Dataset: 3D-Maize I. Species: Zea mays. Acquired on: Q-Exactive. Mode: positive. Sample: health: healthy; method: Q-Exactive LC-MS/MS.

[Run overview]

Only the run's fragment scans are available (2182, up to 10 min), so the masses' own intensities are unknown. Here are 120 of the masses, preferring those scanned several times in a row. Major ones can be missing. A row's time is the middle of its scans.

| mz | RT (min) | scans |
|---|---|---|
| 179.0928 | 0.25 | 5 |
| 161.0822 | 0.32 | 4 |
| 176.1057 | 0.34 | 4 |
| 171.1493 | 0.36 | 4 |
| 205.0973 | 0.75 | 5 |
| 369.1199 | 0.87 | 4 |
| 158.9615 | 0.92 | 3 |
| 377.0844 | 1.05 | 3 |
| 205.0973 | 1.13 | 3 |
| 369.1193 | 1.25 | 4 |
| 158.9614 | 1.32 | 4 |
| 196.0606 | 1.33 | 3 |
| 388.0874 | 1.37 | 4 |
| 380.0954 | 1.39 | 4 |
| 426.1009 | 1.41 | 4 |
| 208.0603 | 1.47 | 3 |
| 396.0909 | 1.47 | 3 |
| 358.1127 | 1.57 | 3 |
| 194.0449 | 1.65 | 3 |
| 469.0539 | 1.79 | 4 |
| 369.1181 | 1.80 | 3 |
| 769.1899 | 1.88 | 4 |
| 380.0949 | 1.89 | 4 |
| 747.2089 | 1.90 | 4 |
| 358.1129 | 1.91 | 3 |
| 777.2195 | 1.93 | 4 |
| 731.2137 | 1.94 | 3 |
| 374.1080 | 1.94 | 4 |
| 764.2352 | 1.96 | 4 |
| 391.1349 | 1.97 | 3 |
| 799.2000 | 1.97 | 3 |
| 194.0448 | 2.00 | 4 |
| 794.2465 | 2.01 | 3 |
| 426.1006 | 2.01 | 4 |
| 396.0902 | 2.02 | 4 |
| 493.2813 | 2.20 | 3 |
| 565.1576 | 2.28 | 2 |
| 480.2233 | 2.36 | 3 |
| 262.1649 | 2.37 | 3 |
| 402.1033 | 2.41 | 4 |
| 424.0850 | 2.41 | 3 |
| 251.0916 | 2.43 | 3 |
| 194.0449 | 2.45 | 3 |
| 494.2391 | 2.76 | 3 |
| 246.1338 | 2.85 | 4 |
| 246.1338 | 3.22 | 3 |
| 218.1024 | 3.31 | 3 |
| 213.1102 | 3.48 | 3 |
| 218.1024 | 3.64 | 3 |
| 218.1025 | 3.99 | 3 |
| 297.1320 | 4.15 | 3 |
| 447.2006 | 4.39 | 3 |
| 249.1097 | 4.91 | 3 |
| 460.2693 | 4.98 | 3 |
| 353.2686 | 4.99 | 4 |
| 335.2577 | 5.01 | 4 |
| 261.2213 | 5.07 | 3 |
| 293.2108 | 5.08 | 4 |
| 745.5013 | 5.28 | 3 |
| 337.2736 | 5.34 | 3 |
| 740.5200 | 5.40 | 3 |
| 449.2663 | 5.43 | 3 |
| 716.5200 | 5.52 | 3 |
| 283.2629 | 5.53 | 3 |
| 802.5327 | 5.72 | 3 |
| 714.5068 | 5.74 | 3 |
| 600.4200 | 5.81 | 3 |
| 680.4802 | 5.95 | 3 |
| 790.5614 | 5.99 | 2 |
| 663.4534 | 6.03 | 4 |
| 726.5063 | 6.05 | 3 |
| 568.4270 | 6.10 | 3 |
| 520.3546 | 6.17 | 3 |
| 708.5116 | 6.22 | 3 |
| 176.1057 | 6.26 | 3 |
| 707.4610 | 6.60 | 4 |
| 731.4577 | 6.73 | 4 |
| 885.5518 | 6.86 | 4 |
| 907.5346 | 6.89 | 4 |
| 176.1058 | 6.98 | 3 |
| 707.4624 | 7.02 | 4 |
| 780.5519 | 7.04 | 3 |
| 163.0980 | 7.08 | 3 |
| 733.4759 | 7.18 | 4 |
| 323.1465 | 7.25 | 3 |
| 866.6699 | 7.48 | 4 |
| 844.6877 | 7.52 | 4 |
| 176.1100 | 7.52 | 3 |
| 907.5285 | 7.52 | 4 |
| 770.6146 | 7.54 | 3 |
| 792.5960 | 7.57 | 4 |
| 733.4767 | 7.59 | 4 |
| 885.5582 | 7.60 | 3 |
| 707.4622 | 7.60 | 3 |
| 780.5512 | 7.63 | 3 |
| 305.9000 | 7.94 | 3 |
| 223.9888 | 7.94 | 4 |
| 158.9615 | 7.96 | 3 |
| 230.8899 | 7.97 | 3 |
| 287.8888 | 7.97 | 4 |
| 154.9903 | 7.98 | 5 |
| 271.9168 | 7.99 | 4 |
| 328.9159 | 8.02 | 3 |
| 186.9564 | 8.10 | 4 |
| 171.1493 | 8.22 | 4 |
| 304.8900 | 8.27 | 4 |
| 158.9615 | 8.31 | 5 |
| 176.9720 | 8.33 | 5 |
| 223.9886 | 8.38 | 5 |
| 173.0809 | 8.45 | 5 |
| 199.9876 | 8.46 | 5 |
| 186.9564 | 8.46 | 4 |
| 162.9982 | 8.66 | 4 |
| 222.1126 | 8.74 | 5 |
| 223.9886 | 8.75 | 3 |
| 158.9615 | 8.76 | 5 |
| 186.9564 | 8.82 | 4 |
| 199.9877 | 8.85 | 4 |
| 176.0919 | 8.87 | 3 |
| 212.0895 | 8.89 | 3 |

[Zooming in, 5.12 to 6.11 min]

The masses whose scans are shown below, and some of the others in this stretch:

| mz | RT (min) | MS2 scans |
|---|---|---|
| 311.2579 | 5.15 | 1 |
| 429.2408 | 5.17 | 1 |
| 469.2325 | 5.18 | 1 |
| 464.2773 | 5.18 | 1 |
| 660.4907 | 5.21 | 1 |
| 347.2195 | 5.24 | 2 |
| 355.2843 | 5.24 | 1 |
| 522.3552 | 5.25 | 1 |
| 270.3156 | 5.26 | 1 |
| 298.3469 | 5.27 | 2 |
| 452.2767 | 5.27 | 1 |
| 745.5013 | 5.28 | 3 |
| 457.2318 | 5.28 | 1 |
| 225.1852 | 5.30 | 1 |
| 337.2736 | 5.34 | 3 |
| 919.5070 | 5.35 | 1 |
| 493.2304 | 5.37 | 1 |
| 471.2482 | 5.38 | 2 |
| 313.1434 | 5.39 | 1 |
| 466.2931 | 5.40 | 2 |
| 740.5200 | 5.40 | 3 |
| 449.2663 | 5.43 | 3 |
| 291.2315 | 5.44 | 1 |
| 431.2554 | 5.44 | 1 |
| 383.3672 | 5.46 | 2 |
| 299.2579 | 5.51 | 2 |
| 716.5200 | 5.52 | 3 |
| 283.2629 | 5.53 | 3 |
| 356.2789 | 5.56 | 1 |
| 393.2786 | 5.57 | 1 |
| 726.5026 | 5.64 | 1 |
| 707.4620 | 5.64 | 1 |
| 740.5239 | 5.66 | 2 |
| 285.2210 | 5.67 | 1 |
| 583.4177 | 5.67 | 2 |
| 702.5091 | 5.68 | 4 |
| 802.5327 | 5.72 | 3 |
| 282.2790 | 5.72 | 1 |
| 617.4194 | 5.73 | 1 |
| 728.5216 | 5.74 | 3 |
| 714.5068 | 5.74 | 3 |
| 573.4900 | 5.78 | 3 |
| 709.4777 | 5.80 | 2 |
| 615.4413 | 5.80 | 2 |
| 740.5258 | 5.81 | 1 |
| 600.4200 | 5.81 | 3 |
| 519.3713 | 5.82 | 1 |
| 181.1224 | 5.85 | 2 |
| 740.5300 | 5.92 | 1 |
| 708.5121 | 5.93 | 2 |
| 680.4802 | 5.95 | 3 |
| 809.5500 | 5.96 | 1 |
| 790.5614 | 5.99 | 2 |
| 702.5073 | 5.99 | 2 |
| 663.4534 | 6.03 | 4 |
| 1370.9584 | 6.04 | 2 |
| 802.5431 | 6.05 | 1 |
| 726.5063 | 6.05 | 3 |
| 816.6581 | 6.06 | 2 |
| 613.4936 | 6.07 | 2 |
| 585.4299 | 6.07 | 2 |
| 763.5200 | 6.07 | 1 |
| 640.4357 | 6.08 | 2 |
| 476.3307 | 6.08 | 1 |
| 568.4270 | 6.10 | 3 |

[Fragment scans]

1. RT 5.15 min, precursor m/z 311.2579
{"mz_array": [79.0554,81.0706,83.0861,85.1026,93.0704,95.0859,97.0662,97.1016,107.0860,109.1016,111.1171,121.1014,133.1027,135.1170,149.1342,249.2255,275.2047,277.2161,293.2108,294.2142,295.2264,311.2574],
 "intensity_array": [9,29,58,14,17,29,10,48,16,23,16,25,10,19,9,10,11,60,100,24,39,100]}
Ion formula C19H35O3+; adduct and structure open. This scan alone may not settle the call.
Annotated peaks: 311.2574 C19H35O3+ precursor | 277.2161 C18H29O2+ | 135.1170 C10H15+ loss of C9H20O3 | 121.1014 C9H13+ loss of C10H22O3 | 111.1171 C8H15+ | 109.1016 C8H13+ | 107.0860 C8H11+ | 97.1016 C7H13+ | 95.0859 C7H11+ | 93.0704 C7H9+ | 83.0861 C6H11+ | 81.0706 C6H9+

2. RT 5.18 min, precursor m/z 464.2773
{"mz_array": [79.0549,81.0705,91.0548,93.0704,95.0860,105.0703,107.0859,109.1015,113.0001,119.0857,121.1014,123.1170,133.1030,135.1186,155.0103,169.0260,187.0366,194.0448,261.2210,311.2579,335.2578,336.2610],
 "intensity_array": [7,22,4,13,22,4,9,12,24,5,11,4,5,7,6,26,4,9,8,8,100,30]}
Ion C22H43NO7P+, likely [M+NH4]+ of C22H39O7P; structure open. Likely class: Glycerophospholipids.
Annotated peaks: 311.2579 C19H35O3+ loss of C3H8NO4P | 261.2210 C18H29O+ | 194.0448 C9H8NO4+ | 187.0366 C4H12O6P+ | 169.0260 C4H10O5P+ | 155.0103 C3H8O5P+ | 123.1170 C9H15+ | 121.1014 C9H13+ | 119.0857 C9H11+ | 113.0001 CH6O4P+ | 109.1015 C8H13+ | 107.0859 C8H11+ | 105.0703 C8H9+ | 95.0860 C7H11+ | 93.0704 C7H9+ | 91.0548 C7H7+ | 81.0705 C6H9+ | 79.0549 C6H7+
Candidates for C22H39O7P [M+NH4]+, with the chance of each: CCC=CCC=CCC=CCCCCCCCC(=O)OCC(O)COP(=O)(O)OC (in silico) 0.16 | CCC=CCC=CCC=CCCCCCCCC(=O)OC(CO)COP(=O)(O)OC (in silico) 0.03 | none of these 0.81

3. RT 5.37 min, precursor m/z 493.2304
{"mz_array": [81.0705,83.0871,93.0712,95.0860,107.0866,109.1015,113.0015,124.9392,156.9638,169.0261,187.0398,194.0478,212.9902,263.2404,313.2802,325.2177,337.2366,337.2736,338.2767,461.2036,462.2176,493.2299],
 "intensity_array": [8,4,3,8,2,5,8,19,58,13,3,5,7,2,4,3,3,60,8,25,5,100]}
Fragments with one fitting formula: 109.1015 C8H13+, 95.0860 C7H11+, 81.0705 C6H9+.

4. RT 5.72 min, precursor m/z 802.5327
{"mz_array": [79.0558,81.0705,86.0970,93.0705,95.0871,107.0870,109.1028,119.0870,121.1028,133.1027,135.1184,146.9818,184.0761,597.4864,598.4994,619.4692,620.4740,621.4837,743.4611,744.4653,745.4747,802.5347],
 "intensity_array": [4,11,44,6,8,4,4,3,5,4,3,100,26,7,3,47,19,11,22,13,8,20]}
Ion formula C44H78NNaO8P+; adduct and structure open. Likely class: Glycerophospholipids.
Annotated peaks: 802.5347 C44H78NNaO8P+ precursor | 619.4692 C32H69NaO7P+ loss of C12H9NO | 184.0761 C12H10NO+ | 146.9818 C2H5NaO4P+ | 93.0705 C7H9+ | 86.0970 C5H12N+ | 81.0705 C6H9+

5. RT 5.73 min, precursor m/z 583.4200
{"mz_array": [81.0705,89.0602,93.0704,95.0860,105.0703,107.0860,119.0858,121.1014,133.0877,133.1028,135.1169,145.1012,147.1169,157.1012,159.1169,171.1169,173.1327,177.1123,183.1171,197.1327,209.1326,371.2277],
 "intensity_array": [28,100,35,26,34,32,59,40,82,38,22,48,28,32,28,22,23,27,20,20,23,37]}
Fragments with one fitting formula: 173.1327 C13H17+, 171.1169 C13H15+, 159.1169 C12H15+, 157.1012 C12H13+, 147.1169 C11H15+, 145.1012 C11H13+, 135.1169 C10H15+, 121.1014 C9H13+, 119.0858 C9H11+, 107.0860 C8H11+, 105.0703 C8H9+, 95.0860 C7H11+, 93.0704 C7H9+, 89.0602 C4H9O2+, 81.0705 C6H9+. Commonly read as 89.0602 (polyethylene glycol unit), though other structures fit.

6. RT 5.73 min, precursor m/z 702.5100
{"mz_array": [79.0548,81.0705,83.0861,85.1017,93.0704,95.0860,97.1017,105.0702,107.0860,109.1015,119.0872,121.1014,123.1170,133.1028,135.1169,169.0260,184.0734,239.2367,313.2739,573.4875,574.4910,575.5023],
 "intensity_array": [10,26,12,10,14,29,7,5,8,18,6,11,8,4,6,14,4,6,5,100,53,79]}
Ion formula probably C38H73NO8P+.
Annotated peaks: 573.4875 C37H65O4+ | 313.2739 C19H37O3+ | 239.2367 C16H31O+ | 184.0734 C5H15NO4P+ | 169.0260 C4H10O5P+ | 135.1169 C10H15+ | 123.1170 C9H15+ | 121.1014 C9H13+ | 109.1015 C8H13+ | 107.0860 C8H11+ | 105.0702 C8H9+ | 97.1017 C7H13+ | 95.0860 C7H11+ | 93.0704 C7H9+ | 85.1017 C6H13+ | 83.0861 C6H11+ | 81.0705 C6H9+ | 79.0548 C6H7+
Candidates for C38H69O8P [M+NH4]+, with the chance of each: CCC=CCC=CCC=CCCCCCCCC(=O)OC(COC(=O)CCCCCCCCCCCCCCC)COP(=O)(O)OC 0.13 | none of these 0.87

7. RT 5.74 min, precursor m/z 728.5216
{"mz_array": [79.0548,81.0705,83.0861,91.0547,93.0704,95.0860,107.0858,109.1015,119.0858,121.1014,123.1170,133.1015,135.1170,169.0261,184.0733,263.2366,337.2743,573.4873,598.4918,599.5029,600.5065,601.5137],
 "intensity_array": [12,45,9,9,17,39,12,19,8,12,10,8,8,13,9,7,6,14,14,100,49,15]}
Ion formula probably C40H75NO8P+.
Annotated peaks: 337.2743 C21H37O3+ | 263.2366 C18H31O+ | 184.0733 C5H15NO4P+ | 169.0261 C4H10O5P+ | 135.1170 C10H15+ | 133.1015 C10H13+ | 123.1170 C9H15+ | 121.1014 C9H13+ | 119.0858 C9H11+ | 109.1015 C8H13+ | 107.0858 C8H11+ | 95.0860 C7H11+ | 93.0704 C7H9+ | 91.0547 C7H7+ | 83.0861 C6H11+ | 81.0705 C6H9+ | 79.0548 C6H7+

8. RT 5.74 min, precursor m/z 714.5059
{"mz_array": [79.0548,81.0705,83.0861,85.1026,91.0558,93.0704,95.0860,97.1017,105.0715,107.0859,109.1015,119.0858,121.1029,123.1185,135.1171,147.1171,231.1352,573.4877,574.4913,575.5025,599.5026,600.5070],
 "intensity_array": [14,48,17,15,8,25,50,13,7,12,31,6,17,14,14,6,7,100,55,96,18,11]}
PE 34:3, C39H72NO8P, [M+H]+; phosphatidylethanolamine by its class-specific fragments.
Annotated peaks: 573.4877 C37H65O4+ loss of C2H8NO4P | 147.1171 C11H15+ | 135.1171 C10H15+ | 119.0858 C9H11+ | 109.1015 C8H13+ | 107.0859 C8H11+ | 97.1017 C7H13+ | 95.0860 C7H11+ | 93.0704 C7H9+ | 83.0861 C6H11+ | 81.0705 C6H9+ | 79.0548 C6H7+

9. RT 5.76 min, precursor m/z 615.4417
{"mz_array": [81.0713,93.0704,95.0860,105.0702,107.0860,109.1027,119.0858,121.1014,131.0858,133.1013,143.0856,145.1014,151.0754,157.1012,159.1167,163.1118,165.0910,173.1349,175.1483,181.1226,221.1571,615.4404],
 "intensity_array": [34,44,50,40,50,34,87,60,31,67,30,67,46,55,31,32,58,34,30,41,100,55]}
Ion formula probably C41H59O4+.
Annotated peaks: 615.4404 C41H59O4+ precursor | 181.1226 C11H17O2+ | 175.1483 C13H19+ | 165.0910 C10H13O2+ | 163.1118 C11H15O+ | 159.1167 C12H15+ | 157.1012 C12H13+ | 151.0754 C9H11O2+ | 145.1014 C11H13+ | 143.0856 C11H11+ | 133.1013 C10H13+ | 131.0858 C10H11+ | 121.1014 C9H13+ | 119.0858 C9H11+ | 107.0860 C8H11+ | 105.0702 C8H9+ | 95.0860 C7H11+ | 93.0704 C7H9+

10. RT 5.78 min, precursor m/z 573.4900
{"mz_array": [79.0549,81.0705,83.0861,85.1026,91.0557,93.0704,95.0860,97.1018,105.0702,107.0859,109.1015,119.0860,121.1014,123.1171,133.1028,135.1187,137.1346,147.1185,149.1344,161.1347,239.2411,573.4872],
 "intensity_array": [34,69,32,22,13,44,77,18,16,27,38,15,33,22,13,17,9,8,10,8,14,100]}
Fragments with one fitting formula: 123.1171 C9H15+, 121.1014 C9H13+, 119.0860 C9H11+, 109.1015 C8H13+, 107.0859 C8H11+, 105.0702 C8H9+, 97.1018 C7H13+, 95.0860 C7H11+, 93.0704 C7H9+, 83.0861 C6H11+, 81.0705 C6H9+, 79.0549 C6H7+.

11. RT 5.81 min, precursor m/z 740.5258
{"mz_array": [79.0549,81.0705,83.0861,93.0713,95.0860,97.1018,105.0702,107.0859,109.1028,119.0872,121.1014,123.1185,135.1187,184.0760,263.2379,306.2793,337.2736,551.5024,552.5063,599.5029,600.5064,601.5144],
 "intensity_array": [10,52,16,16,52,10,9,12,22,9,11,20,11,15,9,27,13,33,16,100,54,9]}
Ion formula C41H75NO8P+; adduct and structure open.

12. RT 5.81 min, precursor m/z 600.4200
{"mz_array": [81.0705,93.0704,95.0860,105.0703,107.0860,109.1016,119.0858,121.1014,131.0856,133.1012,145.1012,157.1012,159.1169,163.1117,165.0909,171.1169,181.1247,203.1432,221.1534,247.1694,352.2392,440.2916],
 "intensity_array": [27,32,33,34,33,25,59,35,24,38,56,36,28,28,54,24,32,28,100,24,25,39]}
Fragments with one fitting formula: 171.1169 C13H15+, 163.1117 C11H15O+, 159.1169 C12H15+, 157.1012 C12H13+, 145.1012 C11H13+, 133.1012 C10H13+, 131.0856 C10H11+, 121.1014 C9H13+, 119.0858 C9H11+, 109.1016 C8H13+, 107.0860 C8H11+, 105.0703 C8H9+, 95.0860 C7H11+, 93.0704 C7H9+, 81.0705 C6H9+.

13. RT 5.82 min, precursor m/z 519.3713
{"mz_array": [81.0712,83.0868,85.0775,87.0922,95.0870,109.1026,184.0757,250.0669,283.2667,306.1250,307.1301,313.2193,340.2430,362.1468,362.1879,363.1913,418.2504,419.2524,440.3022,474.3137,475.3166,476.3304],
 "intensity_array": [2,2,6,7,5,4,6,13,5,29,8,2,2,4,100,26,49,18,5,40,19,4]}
Mass differences fit C2H7N to 474.3137. Fragments with one fitting formula: 87.0922 C4H11N2+.

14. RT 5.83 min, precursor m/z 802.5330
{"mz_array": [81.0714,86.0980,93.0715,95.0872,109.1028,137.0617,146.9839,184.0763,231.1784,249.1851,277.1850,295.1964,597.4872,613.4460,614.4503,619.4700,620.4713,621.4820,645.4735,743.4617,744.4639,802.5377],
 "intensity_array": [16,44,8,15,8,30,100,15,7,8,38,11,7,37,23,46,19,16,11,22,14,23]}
Likely the lipid PC 36:5 (C44H78NO8P, [M+Na]+).
Annotated peaks: 802.5377 C44H78NNaO8P+ precursor | 743.4617 C41H69NaO8P+ loss of C3H9N | 249.1851 C16H25O2+ | 184.0763 C12H10NO+ | 146.9839 C4H4O4P+

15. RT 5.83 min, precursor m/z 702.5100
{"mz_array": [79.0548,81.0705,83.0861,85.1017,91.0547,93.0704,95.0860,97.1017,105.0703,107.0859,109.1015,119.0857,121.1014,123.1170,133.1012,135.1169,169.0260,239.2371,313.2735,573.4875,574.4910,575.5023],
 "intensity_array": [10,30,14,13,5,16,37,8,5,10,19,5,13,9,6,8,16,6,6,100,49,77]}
Ion formula probably C38H73NO8P+.
Annotated peaks: 573.4875 C37H65O4+ | 313.2735 C19H37O3+ | 239.2371 C16H31O+ | 169.0260 C4H10O5P+ | 135.1169 C10H15+ | 133.1012 C10H13+ | 123.1170 C9H15+ | 121.1014 C9H13+ | 119.0857 C9H11+ | 109.1015 C8H13+ | 107.0859 C8H11+ | 105.0703 C8H9+ | 97.1017 C7H13+ | 95.0860 C7H11+ | 93.0704 C7H9+ | 91.0547 C7H7+ | 85.1017 C6H13+ | 83.0861 C6H11+ | 81.0705 C6H9+ | 79.0548 C6H7+
Candidates for C38H69O8P [M+NH4]+, with the chance of each: CCC=CCC=CCC=CCCCCCCCC(=O)OC(COC(=O)CCCCCCCCCCCCCCC)COP(=O)(O)OC 0.13 | none of these 0.87

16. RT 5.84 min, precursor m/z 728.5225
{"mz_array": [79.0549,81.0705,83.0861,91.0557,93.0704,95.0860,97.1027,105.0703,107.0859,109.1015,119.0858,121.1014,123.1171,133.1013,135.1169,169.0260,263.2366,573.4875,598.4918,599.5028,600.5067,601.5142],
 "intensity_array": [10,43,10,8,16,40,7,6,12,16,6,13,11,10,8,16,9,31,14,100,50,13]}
Ion formula probably C40H75NO8P+.
Annotated peaks: 573.4875 C37H65O4+ loss of C3H10NO4P | 169.0260 C4H10O5P+ | 135.1169 C10H15+ | 133.1013 C10H13+ | 123.1171 C9H15+ | 121.1014 C9H13+ | 119.0858 C9H11+ | 109.1015 C8H13+ | 107.0859 C8H11+ | 105.0703 C8H9+ | 95.0860 C7H11+ | 93.0704 C7H9+ | 83.0861 C6H11+ | 81.0705 C6H9+ | 79.0549 C6H7+

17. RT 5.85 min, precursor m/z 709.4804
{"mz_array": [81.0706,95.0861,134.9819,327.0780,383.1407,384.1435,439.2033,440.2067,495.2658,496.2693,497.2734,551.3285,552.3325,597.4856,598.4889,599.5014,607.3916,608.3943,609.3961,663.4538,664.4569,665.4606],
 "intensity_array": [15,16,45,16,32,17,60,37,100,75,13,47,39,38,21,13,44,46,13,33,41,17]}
Ion formula probably C38H71NaO8P+. This scan alone may not settle the call. Some main peaks are unassigned, so the spectrum may be mixed.

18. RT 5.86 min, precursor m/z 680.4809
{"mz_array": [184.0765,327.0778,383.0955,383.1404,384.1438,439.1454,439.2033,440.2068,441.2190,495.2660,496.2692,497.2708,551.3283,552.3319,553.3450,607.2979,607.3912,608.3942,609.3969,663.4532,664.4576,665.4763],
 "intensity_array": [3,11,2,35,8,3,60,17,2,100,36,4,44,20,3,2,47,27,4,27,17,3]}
[M+NH4]+ of C42H63O4P, probably Tris(2,4-di-tert-butylphenyl)phosphate, CC(C)(C)c1ccc(OP(=O)(Oc2ccc(C(C)(C)C)cc2C(C)(C)C)Oc2ccc(C(C)(C)C)cc2C(C)(C)C)c(C(C)(C)C)c1. Likely class: Organic phosphoric acids and derivatives.
Annotated peaks: 663.4532 C42H64O4P+ loss of NH3 | 607.3912 C38H56O4P+ loss of C4H11N | 551.3283 C34H48O4P+ loss of C8H19N | 495.2660 C30H40O4P+ loss of C12H27N | 439.2033 C26H32O4P+
Candidates for C42H63O4P [M+NH4]+, with the chance of each: Tris(2,4-di-tert-butylphenyl)phosphate, CC(C)(C)c1ccc(OP(=O)(Oc2ccc(C(C)(C)C)cc2C(C)(C)C)Oc2ccc(C(C)(C)C)cc2C(C)(C)C)c(C(C)(C)C)c1 0.86 | none of these 0.14

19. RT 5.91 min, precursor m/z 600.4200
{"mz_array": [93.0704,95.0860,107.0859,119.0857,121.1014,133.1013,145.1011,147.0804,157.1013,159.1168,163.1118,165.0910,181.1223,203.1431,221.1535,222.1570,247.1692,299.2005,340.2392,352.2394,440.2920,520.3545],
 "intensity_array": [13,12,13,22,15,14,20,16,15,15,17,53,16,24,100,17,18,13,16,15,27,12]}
Fragments with one fitting formula: 163.1118 C11H15O+, 159.1168 C12H15+, 157.1013 C12H13+, 147.0804 C10H11O+, 145.1011 C11H13+, 133.1013 C10H13+, 121.1014 C9H13+, 119.0857 C9H11+, 107.0859 C8H11+, 95.0860 C7H11+, 93.0704 C7H9+.

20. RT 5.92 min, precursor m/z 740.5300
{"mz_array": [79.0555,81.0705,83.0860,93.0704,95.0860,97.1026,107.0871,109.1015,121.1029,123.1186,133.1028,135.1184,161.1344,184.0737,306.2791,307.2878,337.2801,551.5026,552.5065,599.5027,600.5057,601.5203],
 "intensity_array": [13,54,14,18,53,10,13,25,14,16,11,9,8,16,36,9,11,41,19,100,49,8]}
Fragments with one fitting formula: 109.1015 C8H13+, 95.0860 C7H11+, 93.0704 C7H9+, 83.0860 C6H11+, 81.0705 C6H9+.

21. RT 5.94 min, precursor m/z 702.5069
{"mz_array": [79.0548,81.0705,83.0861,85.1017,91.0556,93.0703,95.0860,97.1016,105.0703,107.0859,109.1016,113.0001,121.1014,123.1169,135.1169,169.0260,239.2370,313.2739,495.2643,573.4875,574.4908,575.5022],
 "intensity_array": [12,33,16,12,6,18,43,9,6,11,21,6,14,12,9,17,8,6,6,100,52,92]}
Ion formula probably C38H73NO8P+.
Annotated peaks: 573.4875 C37H65O4+ | 313.2739 C19H37O3+ | 239.2370 C16H31O+ | 169.0260 C4H10O5P+ | 135.1169 C10H15+ | 123.1169 C9H15+ | 121.1014 C9H13+ | 113.0001 CH6O4P+ | 109.1016 C8H13+ | 107.0859 C8H11+ | 105.0703 C8H9+ | 97.1016 C7H13+ | 95.0860 C7H11+ | 93.0703 C7H9+ | 85.1017 C6H13+ | 83.0861 C6H11+ | 81.0705 C6H9+ | 79.0548 C6H7+
Candidates for C38H69O8P [M+NH4]+, with the chance of each: CCC=CCC=CCC=CCCCCCCCC(=O)OC(COC(=O)CCCCCCCCCCCCCCC)COP(=O)(O)OC 0.13 | none of these 0.87

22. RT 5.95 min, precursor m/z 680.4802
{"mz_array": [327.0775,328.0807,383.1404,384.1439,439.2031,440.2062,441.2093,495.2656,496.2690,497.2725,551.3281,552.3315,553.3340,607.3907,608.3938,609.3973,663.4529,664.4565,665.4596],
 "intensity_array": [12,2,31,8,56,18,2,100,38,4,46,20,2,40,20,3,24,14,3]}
[M+NH4]+ of C42H63O4P, probably Tris(2,4-di-tert-butylphenyl)phosphate, CC(C)(C)c1ccc(OP(=O)(Oc2ccc(C(C)(C)C)cc2C(C)(C)C)Oc2ccc(C(C)(C)C)cc2C(C)(C)C)c(C(C)(C)C)c1.
Annotated peaks: 607.3907 C38H56O4P+ loss of C4H11N | 551.3281 C34H48O4P+ loss of C8H19N | 495.2656 C30H40O4P+ loss of C12H27N | 439.2031 C26H32O4P+
Candidates for C42H63O4P [M+NH4]+, with the chance of each: Tris(2,4-di-tert-butylphenyl)phosphate, CC(C)(C)c1ccc(OP(=O)(Oc2ccc(C(C)(C)C)cc2C(C)(C)C)Oc2ccc(C(C)(C)C)cc2C(C)(C)C)c(C(C)(C)C)c1 0.86 | none of these 0.14

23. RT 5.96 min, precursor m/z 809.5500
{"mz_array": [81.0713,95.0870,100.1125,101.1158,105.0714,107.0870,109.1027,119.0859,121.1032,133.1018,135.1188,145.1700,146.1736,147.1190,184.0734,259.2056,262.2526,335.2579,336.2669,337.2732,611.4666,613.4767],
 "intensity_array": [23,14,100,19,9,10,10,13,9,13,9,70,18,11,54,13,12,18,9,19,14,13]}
Fragments with one fitting formula: 145.1700 C8H21N2+, 133.1018 C10H13+, 119.0859 C9H11+, 100.1125 C6H14N+.

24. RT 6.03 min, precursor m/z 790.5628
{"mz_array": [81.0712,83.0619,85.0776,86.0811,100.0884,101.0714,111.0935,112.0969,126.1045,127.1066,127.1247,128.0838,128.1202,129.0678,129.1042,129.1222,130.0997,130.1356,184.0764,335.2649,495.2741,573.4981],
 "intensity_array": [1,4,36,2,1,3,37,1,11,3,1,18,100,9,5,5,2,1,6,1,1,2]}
Ion formula probably C42H81NO10P+. This scan alone may not settle the call.
Annotated peaks: 184.0764 C12H10NO+

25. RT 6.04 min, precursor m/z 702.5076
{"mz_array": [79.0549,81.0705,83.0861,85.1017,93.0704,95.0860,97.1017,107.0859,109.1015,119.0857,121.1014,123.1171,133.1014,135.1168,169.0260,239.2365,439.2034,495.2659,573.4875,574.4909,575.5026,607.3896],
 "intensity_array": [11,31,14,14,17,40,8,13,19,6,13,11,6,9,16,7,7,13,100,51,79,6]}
Ion formula probably C38H73NO8P+.
Annotated peaks: 573.4875 C37H65O4+ | 239.2365 C16H31O+ | 169.0260 C4H10O5P+ | 135.1168 C10H15+ | 133.1014 C10H13+ | 123.1171 C9H15+ | 121.1014 C9H13+ | 119.0857 C9H11+ | 109.1015 C8H13+ | 107.0859 C8H11+ | 97.1017 C7H13+ | 95.0860 C7H11+ | 93.0704 C7H9+ | 85.1017 C6H13+ | 83.0861 C6H11+ | 81.0705 C6H9+ | 79.0549 C6H7+
Candidates for C38H69O8P [M+NH4]+, with the chance of each: CCC=CCC=CCC=CCCCCCCCC(=O)OC(COC(=O)CCCCCCCCCCCCCCC)COP(=O)(O)OC 0.13 | none of these 0.87

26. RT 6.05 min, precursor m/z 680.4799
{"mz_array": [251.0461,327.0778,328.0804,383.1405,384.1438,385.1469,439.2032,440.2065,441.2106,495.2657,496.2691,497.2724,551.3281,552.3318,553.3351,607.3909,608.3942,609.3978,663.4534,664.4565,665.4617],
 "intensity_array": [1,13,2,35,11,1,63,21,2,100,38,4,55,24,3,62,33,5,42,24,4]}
[M+NH4]+ of C42H63O4P, probably Tris(2,4-di-tert-butylphenyl)phosphate, CC(C)(C)c1ccc(OP(=O)(Oc2ccc(C(C)(C)C)cc2C(C)(C)C)Oc2ccc(C(C)(C)C)cc2C(C)(C)C)c(C(C)(C)C)c1. Likely class: Organic phosphoric acids and derivatives.
Annotated peaks: 663.4534 C42H64O4P+ loss of NH3 | 607.3909 C38H56O4P+ loss of C4H11N | 551.3281 C34H48O4P+ loss of C8H19N | 495.2657 C30H40O4P+ loss of C12H27N | 439.2032 C26H32O4P+ | 383.1405 C22H24O4P+
Candidates for C42H63O4P [M+NH4]+, with the chance of each: Tris(2,4-di-tert-butylphenyl)phosphate, CC(C)(C)c1ccc(OP(=O)(Oc2ccc(C(C)(C)C)cc2C(C)(C)C)Oc2ccc(C(C)(C)C)cc2C(C)(C)C)c(C(C)(C)C)c1 0.86 | none of these 0.14

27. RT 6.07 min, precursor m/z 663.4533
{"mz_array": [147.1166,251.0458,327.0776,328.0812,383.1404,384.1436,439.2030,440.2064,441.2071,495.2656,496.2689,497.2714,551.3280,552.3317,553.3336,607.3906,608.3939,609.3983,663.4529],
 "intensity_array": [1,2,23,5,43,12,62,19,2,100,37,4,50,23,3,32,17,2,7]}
This mass peaks at the same time as that of scan 18, and the two masses fit one molecule, C42H63O4P, as [M+NH4]+ there and [M+H]+ here. Tris(2,4-di-tert-butylphenyl)phosphate, C42H63O4P, [M+H]+, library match (level 2). SMILES CC(C)(C)c1ccc(OP(=O)(Oc2ccc(C(C)(C)C)cc2C(C)(C)C)Oc2ccc(C(C)(C)C)cc2C(C)(C)C)c(C(C)(C)C)c1.
Annotated peaks: 663.4529 C42H64O4P+ precursor | 495.2656 C30H40O4P+ loss of C12H24 | 439.2030 C26H32O4P+ | 383.1404 C22H24O4P+

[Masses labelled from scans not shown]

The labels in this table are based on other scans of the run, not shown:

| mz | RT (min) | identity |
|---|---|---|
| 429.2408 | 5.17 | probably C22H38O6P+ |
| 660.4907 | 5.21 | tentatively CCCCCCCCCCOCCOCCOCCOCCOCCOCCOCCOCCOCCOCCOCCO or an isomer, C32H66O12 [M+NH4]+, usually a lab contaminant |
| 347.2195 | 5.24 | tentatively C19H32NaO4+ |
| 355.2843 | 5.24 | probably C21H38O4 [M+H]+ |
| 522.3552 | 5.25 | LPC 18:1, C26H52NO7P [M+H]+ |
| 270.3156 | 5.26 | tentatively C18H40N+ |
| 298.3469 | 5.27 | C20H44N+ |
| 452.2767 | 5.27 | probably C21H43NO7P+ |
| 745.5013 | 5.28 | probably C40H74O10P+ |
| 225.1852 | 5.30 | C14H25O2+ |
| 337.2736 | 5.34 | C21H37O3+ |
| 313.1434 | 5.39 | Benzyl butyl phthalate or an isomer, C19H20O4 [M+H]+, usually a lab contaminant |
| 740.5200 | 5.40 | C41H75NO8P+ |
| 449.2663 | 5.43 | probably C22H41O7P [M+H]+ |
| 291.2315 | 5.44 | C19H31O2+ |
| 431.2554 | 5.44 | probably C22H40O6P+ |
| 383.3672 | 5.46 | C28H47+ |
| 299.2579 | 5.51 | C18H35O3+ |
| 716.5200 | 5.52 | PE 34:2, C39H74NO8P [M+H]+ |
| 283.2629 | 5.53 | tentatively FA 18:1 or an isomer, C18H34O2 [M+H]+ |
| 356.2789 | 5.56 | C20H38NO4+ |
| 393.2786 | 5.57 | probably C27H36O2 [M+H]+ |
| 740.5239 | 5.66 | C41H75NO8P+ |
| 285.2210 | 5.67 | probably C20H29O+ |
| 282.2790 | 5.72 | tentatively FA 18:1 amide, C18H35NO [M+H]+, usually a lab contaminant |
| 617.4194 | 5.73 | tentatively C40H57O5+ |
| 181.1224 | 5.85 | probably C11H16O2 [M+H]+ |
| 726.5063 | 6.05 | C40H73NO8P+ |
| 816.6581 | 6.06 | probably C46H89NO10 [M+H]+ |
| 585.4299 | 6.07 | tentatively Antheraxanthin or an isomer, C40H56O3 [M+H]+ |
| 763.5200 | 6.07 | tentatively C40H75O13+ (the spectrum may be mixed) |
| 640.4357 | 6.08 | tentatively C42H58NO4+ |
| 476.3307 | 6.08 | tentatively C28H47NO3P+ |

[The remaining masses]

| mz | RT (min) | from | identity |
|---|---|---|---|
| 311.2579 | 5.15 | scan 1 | probably C19H35O3+ |
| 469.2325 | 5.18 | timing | probably [M+Na]+ of the molecule that gives 464.2773 (C22H39O7P) |
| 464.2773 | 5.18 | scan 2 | probably C22H39O7P [M+NH4]+ |
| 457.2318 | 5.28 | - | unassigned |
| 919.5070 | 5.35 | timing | probably [2M+Na]+ of the molecule that gives 449.2663 (C22H41O7P) |
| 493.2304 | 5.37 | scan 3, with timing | probably [M+2Na-H]+ of the molecule that gives 449.2663 (C22H41O7P) |
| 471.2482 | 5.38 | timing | probably [M+Na]+ of the molecule that gives 449.2663 (C22H41O7P) |
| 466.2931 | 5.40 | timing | probably [M+NH4]+ of the molecule that gives 449.2663 (C22H41O7P) |
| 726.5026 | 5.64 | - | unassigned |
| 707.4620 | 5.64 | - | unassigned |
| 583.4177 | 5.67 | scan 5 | unassigned |
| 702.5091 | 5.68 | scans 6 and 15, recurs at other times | tentatively C38H73NO8P+ (perhaps background, or a peak's tail) |
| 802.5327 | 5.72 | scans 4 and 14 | likely PC 36:5, C44H78NO8P [M+Na]+ |
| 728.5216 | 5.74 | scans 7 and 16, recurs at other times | tentatively C40H75NO8P+ (perhaps background, or a peak's tail) |
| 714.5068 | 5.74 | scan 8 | PE 34:3, C39H72NO8P [M+H]+ |
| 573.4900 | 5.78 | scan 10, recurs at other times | unassigned (perhaps background, or a peak's tail) |
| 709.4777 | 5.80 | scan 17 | tentatively C38H71NaO8P+ (the spectrum may be mixed) |
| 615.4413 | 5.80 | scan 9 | tentatively C41H59O4+ |
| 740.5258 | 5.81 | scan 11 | probably C41H75NO8P+ |
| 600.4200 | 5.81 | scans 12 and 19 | unassigned |
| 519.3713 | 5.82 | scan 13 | unassigned |
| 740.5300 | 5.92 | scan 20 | unassigned |
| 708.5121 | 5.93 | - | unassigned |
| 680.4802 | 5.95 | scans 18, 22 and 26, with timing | probably [M+NH4]+ of the molecule that gives 663.4534 (putatively Tris(2,4-di-tert-butylphenyl)phosphate), usually a lab contaminant |
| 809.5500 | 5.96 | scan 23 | unassigned |
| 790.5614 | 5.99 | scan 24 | tentatively C42H81NO10P+ |
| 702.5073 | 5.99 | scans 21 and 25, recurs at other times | tentatively C38H73NO8P+ (perhaps background, or a peak's tail) |
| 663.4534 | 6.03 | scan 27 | putatively Tris(2,4-di-tert-butylphenyl)phosphate, C42H63O4P [M+H]+, usually a lab contaminant |
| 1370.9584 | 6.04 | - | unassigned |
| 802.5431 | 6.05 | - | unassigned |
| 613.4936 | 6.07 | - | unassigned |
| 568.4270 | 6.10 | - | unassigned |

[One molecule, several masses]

- At 5.18 min, 2 masses probably come from one molecule, C22H39O7P: 464.2773 [M+NH4]+ and 469.2325 [M+Na]+.
- At 5.43 min, 5 masses probably come from one molecule, C22H41O7P: 449.2663 [M+H]+, 471.2482 [M+Na]+, 466.2931 [M+NH4]+, 493.2304 [M+2Na-H]+ and 919.5070 [2M+Na]+.
- At 6.03 min, 2 masses probably come from one molecule, putatively Tris(2,4-di-tert-butylphenyl)phosphate (C42H63O4P), usually a lab contaminant: 663.4534 [M+H]+ and 680.4802 [M+NH4]+.